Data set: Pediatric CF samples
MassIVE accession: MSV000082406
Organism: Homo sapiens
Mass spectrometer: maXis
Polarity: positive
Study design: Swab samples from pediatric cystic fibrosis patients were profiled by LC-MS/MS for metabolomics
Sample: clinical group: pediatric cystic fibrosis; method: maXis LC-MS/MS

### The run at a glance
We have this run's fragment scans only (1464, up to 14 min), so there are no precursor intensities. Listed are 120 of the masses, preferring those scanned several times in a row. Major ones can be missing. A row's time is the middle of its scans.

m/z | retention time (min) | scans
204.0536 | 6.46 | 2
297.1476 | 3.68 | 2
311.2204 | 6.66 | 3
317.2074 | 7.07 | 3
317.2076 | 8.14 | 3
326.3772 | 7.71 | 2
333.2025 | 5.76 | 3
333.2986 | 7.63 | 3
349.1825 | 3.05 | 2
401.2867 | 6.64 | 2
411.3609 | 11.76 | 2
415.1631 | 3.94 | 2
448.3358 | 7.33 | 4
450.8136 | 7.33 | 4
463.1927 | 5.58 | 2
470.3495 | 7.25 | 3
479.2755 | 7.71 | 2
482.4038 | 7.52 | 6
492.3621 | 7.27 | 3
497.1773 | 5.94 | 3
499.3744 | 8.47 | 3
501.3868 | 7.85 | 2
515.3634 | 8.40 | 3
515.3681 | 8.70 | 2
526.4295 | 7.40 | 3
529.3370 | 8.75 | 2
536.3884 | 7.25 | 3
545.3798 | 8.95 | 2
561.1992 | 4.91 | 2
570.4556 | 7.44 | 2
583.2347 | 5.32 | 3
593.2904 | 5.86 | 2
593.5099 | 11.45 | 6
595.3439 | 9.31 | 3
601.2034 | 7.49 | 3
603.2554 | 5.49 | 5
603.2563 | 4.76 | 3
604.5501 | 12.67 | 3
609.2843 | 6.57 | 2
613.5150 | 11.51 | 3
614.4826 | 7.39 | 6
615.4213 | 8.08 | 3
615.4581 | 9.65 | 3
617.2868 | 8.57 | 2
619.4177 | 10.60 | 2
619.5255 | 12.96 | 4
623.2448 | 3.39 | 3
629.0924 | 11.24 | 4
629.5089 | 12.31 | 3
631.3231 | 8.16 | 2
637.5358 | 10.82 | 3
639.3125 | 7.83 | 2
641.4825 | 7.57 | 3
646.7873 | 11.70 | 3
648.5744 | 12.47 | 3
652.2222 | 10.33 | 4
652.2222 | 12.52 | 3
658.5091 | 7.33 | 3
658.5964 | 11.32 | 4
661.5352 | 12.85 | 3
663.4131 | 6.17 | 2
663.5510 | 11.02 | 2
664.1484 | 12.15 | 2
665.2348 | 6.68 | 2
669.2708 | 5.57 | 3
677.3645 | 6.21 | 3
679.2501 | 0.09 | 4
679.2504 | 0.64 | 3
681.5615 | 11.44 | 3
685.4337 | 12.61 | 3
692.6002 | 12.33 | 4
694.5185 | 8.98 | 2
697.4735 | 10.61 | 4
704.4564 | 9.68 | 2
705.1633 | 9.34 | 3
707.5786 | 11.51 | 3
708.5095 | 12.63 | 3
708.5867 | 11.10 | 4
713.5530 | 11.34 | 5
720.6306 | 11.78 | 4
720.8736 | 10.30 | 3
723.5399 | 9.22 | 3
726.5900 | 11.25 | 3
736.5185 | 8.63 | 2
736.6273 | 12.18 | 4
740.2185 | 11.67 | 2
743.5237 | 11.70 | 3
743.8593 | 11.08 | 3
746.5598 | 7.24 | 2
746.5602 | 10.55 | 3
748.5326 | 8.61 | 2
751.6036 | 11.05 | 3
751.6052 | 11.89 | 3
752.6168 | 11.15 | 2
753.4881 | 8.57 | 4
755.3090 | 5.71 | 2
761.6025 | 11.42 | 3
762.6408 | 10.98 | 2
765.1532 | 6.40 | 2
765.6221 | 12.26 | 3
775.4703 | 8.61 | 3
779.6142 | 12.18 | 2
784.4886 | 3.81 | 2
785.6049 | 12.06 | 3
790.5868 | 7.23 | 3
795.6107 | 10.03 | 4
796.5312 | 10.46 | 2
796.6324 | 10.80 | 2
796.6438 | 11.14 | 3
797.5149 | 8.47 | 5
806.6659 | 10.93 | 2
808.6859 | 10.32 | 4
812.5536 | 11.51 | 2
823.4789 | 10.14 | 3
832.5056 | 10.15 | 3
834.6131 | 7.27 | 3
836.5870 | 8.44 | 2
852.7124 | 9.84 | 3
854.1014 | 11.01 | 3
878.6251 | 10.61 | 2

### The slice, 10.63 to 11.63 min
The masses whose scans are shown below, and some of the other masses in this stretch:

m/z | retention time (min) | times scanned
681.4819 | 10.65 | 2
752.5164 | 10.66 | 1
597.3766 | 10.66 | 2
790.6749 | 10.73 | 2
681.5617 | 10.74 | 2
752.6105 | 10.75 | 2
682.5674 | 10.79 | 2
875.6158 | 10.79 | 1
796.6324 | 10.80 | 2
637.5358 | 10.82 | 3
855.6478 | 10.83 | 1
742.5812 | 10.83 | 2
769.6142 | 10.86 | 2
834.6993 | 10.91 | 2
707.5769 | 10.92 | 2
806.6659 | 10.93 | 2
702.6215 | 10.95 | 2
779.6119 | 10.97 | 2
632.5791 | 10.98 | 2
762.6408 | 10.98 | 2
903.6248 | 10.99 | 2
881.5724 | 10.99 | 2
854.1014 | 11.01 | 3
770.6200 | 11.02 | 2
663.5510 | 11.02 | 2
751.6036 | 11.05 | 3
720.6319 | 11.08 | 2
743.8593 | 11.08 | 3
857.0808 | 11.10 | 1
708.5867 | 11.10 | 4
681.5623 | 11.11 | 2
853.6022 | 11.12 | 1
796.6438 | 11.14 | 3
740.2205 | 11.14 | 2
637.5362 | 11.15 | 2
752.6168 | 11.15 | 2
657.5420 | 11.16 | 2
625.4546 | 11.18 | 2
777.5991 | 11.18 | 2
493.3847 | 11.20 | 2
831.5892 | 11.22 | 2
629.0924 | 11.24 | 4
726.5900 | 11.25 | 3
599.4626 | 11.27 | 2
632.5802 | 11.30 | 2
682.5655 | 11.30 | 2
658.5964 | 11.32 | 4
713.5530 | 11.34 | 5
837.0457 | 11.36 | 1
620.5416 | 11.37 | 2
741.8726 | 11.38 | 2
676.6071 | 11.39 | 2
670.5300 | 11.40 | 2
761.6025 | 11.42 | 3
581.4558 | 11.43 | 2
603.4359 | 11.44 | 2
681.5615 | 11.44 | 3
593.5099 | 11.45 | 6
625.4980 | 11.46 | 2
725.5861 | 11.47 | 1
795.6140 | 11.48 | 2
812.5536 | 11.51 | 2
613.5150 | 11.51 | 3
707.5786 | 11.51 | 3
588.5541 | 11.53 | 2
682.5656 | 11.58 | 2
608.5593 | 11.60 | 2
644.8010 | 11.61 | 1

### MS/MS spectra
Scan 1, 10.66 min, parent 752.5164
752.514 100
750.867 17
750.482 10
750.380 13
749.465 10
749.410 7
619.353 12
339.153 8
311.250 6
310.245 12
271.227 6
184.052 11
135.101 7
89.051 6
Fragments with one fitting formula: 135.101 C6H15O3+. No confident formula. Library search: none.

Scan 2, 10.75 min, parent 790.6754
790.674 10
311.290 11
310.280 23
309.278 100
Likely formula C45H88O9 ([M+NH4]+, ion C45H92NO9+).
Assigned peaks:
  309.278 C20H37O2+
  790.674 precursor
Candidates for C45H88O9 [M+NH4]+, with the chance of each:
  CCCCCCCCC=CCCCCCCCC(=O)OCCOCCOCCOCCOCCOCCOCCOCCCCCCCCCCCCC (in silico): 0.13
  other: 0.87

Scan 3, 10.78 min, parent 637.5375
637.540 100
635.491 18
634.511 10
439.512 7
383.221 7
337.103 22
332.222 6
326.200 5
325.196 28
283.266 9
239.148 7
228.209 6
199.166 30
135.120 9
Tentative composition C39H73O6+. A better scan would help confirm this.

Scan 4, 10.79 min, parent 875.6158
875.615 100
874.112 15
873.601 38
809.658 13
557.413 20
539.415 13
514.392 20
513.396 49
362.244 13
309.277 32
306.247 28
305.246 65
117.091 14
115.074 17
Fragments with one fitting formula: 117.091 C6H13O2+. No confident formula. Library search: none.

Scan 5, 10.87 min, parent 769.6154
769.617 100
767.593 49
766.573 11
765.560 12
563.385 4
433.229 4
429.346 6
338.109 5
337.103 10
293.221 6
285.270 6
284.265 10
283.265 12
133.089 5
Tentative composition C43H86NaO9+. This ion alone may not settle the call.

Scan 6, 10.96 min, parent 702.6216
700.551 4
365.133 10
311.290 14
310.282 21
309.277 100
Tentative composition C41H84NO7+.
Assigned peaks:
  309.277 C20H37O2+

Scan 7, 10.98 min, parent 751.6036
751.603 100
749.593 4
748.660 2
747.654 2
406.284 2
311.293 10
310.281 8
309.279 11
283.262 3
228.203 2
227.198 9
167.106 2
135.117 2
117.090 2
Fragments with one fitting formula: 135.117 C10H15+. No confident formula. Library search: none.

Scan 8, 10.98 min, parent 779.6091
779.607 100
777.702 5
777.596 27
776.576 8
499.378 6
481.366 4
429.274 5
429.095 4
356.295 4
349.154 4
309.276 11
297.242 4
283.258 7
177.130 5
No confident formula. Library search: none.

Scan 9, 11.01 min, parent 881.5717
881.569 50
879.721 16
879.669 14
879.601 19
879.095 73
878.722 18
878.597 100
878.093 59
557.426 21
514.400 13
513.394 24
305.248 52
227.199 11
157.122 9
Fragments with one fitting formula: 157.122 C9H17O2+. No confident formula. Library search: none.

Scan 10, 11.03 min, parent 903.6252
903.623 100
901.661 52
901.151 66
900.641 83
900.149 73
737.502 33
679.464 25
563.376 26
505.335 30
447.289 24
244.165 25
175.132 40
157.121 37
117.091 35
Fragments with one fitting formula: 117.091 C6H13O2+. No confident formula. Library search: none.

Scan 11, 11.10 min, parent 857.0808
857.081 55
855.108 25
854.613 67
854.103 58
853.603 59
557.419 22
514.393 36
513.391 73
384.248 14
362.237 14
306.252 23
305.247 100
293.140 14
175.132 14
No confident formula. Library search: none.

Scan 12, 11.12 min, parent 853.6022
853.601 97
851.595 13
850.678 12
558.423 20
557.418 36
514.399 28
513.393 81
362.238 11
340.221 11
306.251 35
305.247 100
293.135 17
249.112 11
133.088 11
No confident formula. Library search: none.

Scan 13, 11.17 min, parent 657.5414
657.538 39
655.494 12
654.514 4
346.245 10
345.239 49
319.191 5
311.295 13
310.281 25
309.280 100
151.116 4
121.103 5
Tentative composition C40H74NaO5+.

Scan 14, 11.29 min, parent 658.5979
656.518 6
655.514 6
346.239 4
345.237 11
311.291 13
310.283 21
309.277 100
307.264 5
Tentative composition C39H80NO6+.
Assigned peaks:
  307.264 C20H35O2+
  309.277 C20H37O2+
Candidates for C39H76O6 [M+NH4]+, with the chance of each:
  CCCCCCCCC=CCCCCCCCC(=O)OCCOCCOCCOCCOCCCCCCCCCCCCC (in silico): 0.15
  other: 0.85

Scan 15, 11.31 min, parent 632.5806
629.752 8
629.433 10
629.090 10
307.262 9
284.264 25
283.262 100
Likely formula C37H74O6 ([M+NH4]+, ion C37H78NO6+). Class: Fatty Acyls.
Assigned peaks:
  283.262 C18H35O2+
  307.262 C20H35O2+

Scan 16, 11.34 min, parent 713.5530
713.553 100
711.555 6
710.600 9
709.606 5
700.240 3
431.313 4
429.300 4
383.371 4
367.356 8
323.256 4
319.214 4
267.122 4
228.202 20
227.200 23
No confident formula. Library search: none.

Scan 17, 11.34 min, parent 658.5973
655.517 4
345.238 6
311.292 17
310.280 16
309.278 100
Tentative composition C39H80NO6+.
Assigned peaks:
  309.278 C20H37O2+
Candidates for C39H76O6 [M+NH4]+, with the chance of each:
  CCCCCCCCC=CCCCCCCCC(=O)OCCOCCOCCOCCOCCCCCCCCCCCCC (in silico): 0.15
  other: 0.85

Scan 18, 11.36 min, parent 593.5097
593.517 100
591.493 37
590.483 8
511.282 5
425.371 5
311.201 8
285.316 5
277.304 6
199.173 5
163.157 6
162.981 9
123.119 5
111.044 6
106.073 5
Fragments with one fitting formula: 111.044 C6H7O2+. No confident formula. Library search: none.

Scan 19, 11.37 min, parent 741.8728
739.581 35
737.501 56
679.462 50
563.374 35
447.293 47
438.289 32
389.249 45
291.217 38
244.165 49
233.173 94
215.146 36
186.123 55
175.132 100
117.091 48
Fragments with one fitting formula: 117.091 C6H13O2+. No confident formula. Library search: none.

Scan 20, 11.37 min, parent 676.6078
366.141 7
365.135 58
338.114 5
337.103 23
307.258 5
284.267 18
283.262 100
Likely CCCCCCCCCCCCCCCC(=O)OCCOCCOCCOCCOCCOCCCCCCCCCCCCC or a close isomer (C39H78O7, [M+NH4]+).
Assigned peaks:
  283.262 C18H35O2+

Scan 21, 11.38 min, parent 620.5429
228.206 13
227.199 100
[M+NH4]+ of C35H70O7; a weak lead is CCCCCCCCCCCCCOCCOCCOCCOCCOCCOC(=O)CCCCCCCCCCC or something close to it.
Assigned peaks:
  227.199 C14H27O2+

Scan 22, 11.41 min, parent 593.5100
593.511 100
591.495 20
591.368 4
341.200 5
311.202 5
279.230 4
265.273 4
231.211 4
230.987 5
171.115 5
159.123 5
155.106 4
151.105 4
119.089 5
Tentative composition C35H70NaO5+. This ion alone may not settle the call.

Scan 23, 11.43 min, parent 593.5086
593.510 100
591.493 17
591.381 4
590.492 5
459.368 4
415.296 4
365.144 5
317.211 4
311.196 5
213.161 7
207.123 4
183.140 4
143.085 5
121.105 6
Tentative composition C35H70NaO5+. This ion alone may not settle the call.

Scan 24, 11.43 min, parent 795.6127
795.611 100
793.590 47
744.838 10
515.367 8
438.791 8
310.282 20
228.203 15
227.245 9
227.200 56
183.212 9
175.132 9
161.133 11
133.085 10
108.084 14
No confident formula. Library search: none.

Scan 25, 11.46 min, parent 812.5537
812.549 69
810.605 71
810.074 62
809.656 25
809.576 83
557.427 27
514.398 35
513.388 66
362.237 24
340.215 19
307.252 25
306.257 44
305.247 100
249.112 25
No confident formula. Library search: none.

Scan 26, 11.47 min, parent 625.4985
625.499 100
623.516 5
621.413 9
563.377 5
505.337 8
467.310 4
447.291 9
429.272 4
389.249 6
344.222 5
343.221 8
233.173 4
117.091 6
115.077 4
Tentative composition C35H70NaO7+. This ion alone may not settle the call.

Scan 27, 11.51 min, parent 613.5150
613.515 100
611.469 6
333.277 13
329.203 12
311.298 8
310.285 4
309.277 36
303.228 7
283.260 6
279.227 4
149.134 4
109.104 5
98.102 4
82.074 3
Likely formula C38H70O4 ([M+Na]+, ion C38H70NaO4+).
Assigned peaks:
  303.228 C18H32NaO2+
  309.277 C20H37O2+
  333.277 C22H37O2+
  613.515 precursor
Candidates for C38H70O4 [M+Na]+, with the chance of each:
  Polyoxyethylene dioleate, CCCCCCCCC=CCCCCCCCC(=O)OCCOC(=O)CCCCCCCC=CCCCCCCCC: 0.47
  Coixenolide, CCCCCCC=CCCCCCCCCCC(=O)OC(C)C(C)OC(=O)CCCCCCCC=CCCCCCC: 0.15
  other: 0.38

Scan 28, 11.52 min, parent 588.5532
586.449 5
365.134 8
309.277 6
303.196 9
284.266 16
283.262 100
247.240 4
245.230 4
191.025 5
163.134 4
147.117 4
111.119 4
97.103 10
Likely formula C35H70O5 ([M+NH4]+, ion C35H74NO5+). A better scan would help confirm this.
Assigned peaks:
  147.117 C11H15+
  283.262 C18H35O2+
  309.277 C20H37O2+
Candidates for C35H70O5 [M+NH4]+, with the chance of each:
  2-[2-(2-tridecoxyethoxy)ethoxy]ethyl hexadecanoate, CCCCCCCCCCCCCCCC(=O)OCCOCCOCCOCCCCCCCCCCCCC: 0.42
  other: 0.58

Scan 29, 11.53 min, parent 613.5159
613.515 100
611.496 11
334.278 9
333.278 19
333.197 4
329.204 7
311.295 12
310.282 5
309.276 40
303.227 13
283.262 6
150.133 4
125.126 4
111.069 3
Tentative composition C38H70NaO4+.

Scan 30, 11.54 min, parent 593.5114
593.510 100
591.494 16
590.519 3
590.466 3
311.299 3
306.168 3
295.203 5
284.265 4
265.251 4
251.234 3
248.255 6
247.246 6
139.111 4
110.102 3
Elutes with scan 28, and the two masses fit one molecule, C35H70O5, as [M+NH4]+ there and [M+Na]+ here. So this ion is probably C35H70NaO5+.

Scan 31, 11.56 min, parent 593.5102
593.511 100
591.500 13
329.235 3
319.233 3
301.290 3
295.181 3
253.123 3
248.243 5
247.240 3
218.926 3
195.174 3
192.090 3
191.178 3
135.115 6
Elutes with scan 28, and together they fit one molecule, C35H70O5, as [M+NH4]+ there and [M+Na]+ here. That would make the ion C35H70NaO5+.

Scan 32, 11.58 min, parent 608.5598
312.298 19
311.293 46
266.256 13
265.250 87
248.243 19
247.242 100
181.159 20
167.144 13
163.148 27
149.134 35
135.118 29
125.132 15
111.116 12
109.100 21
Likely formula C38H70O4 ([M+NH4]+, ion C38H74NO4+). Class: Fatty Acyls.
Assigned peaks:
  109.100 C8H13+
  111.116 C8H15+
  125.132 C9H17+
  163.148 C12H19+
  247.242 C18H31+
  265.250 C18H33O+
  311.293 C20H39O2+
Candidates for C38H70O4 [M+NH4]+, with the chance of each:
  1-[(Z)-octadec-9-enoyl]oxyethyl (Z)-octadec-9-enoate, CCCCCCCCC=CCCCCCCCC(=O)OC(C)OC(=O)CCCCCCCC=CCCCCCCCC: 0.27
  Polyoxyethylene dioleate, CCCCCCCCC=CCCCCCCCC(=O)OCCOC(=O)CCCCCCCC=CCCCCCCCC: 0.06
  other: 0.67

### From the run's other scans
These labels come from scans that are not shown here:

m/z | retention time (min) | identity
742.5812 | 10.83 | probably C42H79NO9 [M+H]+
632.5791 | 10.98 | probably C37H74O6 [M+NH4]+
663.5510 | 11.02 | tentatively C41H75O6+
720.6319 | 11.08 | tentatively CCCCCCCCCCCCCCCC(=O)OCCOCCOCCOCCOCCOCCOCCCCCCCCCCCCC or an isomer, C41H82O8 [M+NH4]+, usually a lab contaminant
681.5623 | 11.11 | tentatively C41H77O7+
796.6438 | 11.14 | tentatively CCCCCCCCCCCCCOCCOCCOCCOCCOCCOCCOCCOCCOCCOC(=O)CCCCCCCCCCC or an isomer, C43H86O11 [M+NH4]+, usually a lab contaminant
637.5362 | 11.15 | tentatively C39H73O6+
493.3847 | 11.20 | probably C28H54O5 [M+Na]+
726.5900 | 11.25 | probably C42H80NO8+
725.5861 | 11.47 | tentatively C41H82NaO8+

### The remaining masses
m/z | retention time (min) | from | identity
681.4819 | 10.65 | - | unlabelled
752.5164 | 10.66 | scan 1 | unlabelled
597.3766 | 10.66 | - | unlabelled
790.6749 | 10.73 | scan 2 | probably C45H88O9 [M+NH4]+
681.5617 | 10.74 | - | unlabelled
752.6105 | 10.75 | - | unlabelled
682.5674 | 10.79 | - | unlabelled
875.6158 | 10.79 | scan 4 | unlabelled
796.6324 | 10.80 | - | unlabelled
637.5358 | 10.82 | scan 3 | tentatively C39H73O6+
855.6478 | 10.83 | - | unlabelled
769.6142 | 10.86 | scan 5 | tentatively C43H86NaO9+
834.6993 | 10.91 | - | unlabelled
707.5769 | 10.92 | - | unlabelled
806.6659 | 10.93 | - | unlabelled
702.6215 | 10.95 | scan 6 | tentatively C41H84NO7+
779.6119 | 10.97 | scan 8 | unlabelled
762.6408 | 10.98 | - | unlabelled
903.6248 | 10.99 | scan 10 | unlabelled
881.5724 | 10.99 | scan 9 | unlabelled
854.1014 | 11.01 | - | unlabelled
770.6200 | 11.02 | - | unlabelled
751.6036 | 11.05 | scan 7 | unlabelled
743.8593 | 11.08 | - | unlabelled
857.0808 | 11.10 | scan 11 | unlabelled
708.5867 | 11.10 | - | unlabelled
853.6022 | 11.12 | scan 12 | unlabelled
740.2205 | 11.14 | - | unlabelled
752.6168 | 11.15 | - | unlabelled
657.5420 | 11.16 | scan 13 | tentatively C40H74NaO5+
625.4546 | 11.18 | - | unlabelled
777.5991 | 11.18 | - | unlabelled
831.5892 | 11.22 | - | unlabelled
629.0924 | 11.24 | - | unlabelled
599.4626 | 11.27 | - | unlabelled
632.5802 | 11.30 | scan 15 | probably C37H74O6 [M+NH4]+
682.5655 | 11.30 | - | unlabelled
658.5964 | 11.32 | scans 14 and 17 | tentatively C39H80NO6+
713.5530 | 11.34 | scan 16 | unlabelled
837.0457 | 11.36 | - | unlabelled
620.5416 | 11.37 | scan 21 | tentatively CCCCCCCCCCCCCOCCOCCOCCOCCOCCOC(=O)CCCCCCCCCCC or an isomer, C35H70O7 [M+NH4]+, usually a lab contaminant
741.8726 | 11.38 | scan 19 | unlabelled
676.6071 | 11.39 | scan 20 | likely CCCCCCCCCCCCCCCC(=O)OCCOCCOCCOCCOCCOCCCCCCCCCCCCC or an isomer, C39H78O7 [M+NH4]+, usually a lab contaminant
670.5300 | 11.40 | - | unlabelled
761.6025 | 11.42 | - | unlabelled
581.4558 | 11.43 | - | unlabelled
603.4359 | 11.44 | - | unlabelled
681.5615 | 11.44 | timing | probably [M+Na]+ of the molecule that gives 676.6071 (C39H78O7), usually a lab contaminant
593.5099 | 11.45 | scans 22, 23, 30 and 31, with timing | probably [M+Na]+ of the molecule that gives 588.5541 (C35H70O5)
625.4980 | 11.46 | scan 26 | tentatively C35H70NaO7+
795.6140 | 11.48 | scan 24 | unlabelled
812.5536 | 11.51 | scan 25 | unlabelled
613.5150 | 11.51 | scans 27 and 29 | probably C38H70O4 [M+Na]+
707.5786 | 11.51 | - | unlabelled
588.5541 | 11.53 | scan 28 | probably C35H70O5 [M+NH4]+
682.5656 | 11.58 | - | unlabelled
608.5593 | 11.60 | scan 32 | probably C38H70O4 [M+NH4]+
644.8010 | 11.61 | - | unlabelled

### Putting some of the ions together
- At 11.39 min, 2 masses probably come from one molecule, likely CCCCCCCCCCCCCCCC(=O)OCCOCCOCCOCCOCCOCCCCCCCCCCCCC or an isomer (C39H78O7), usually a lab contaminant: 676.6071 [M+NH4]+ and 681.5615 [M+Na]+.
- At 11.53 min, 2 masses probably come from one molecule, C35H70O5: 588.5541 [M+NH4]+ and 593.5099 [M+Na]+.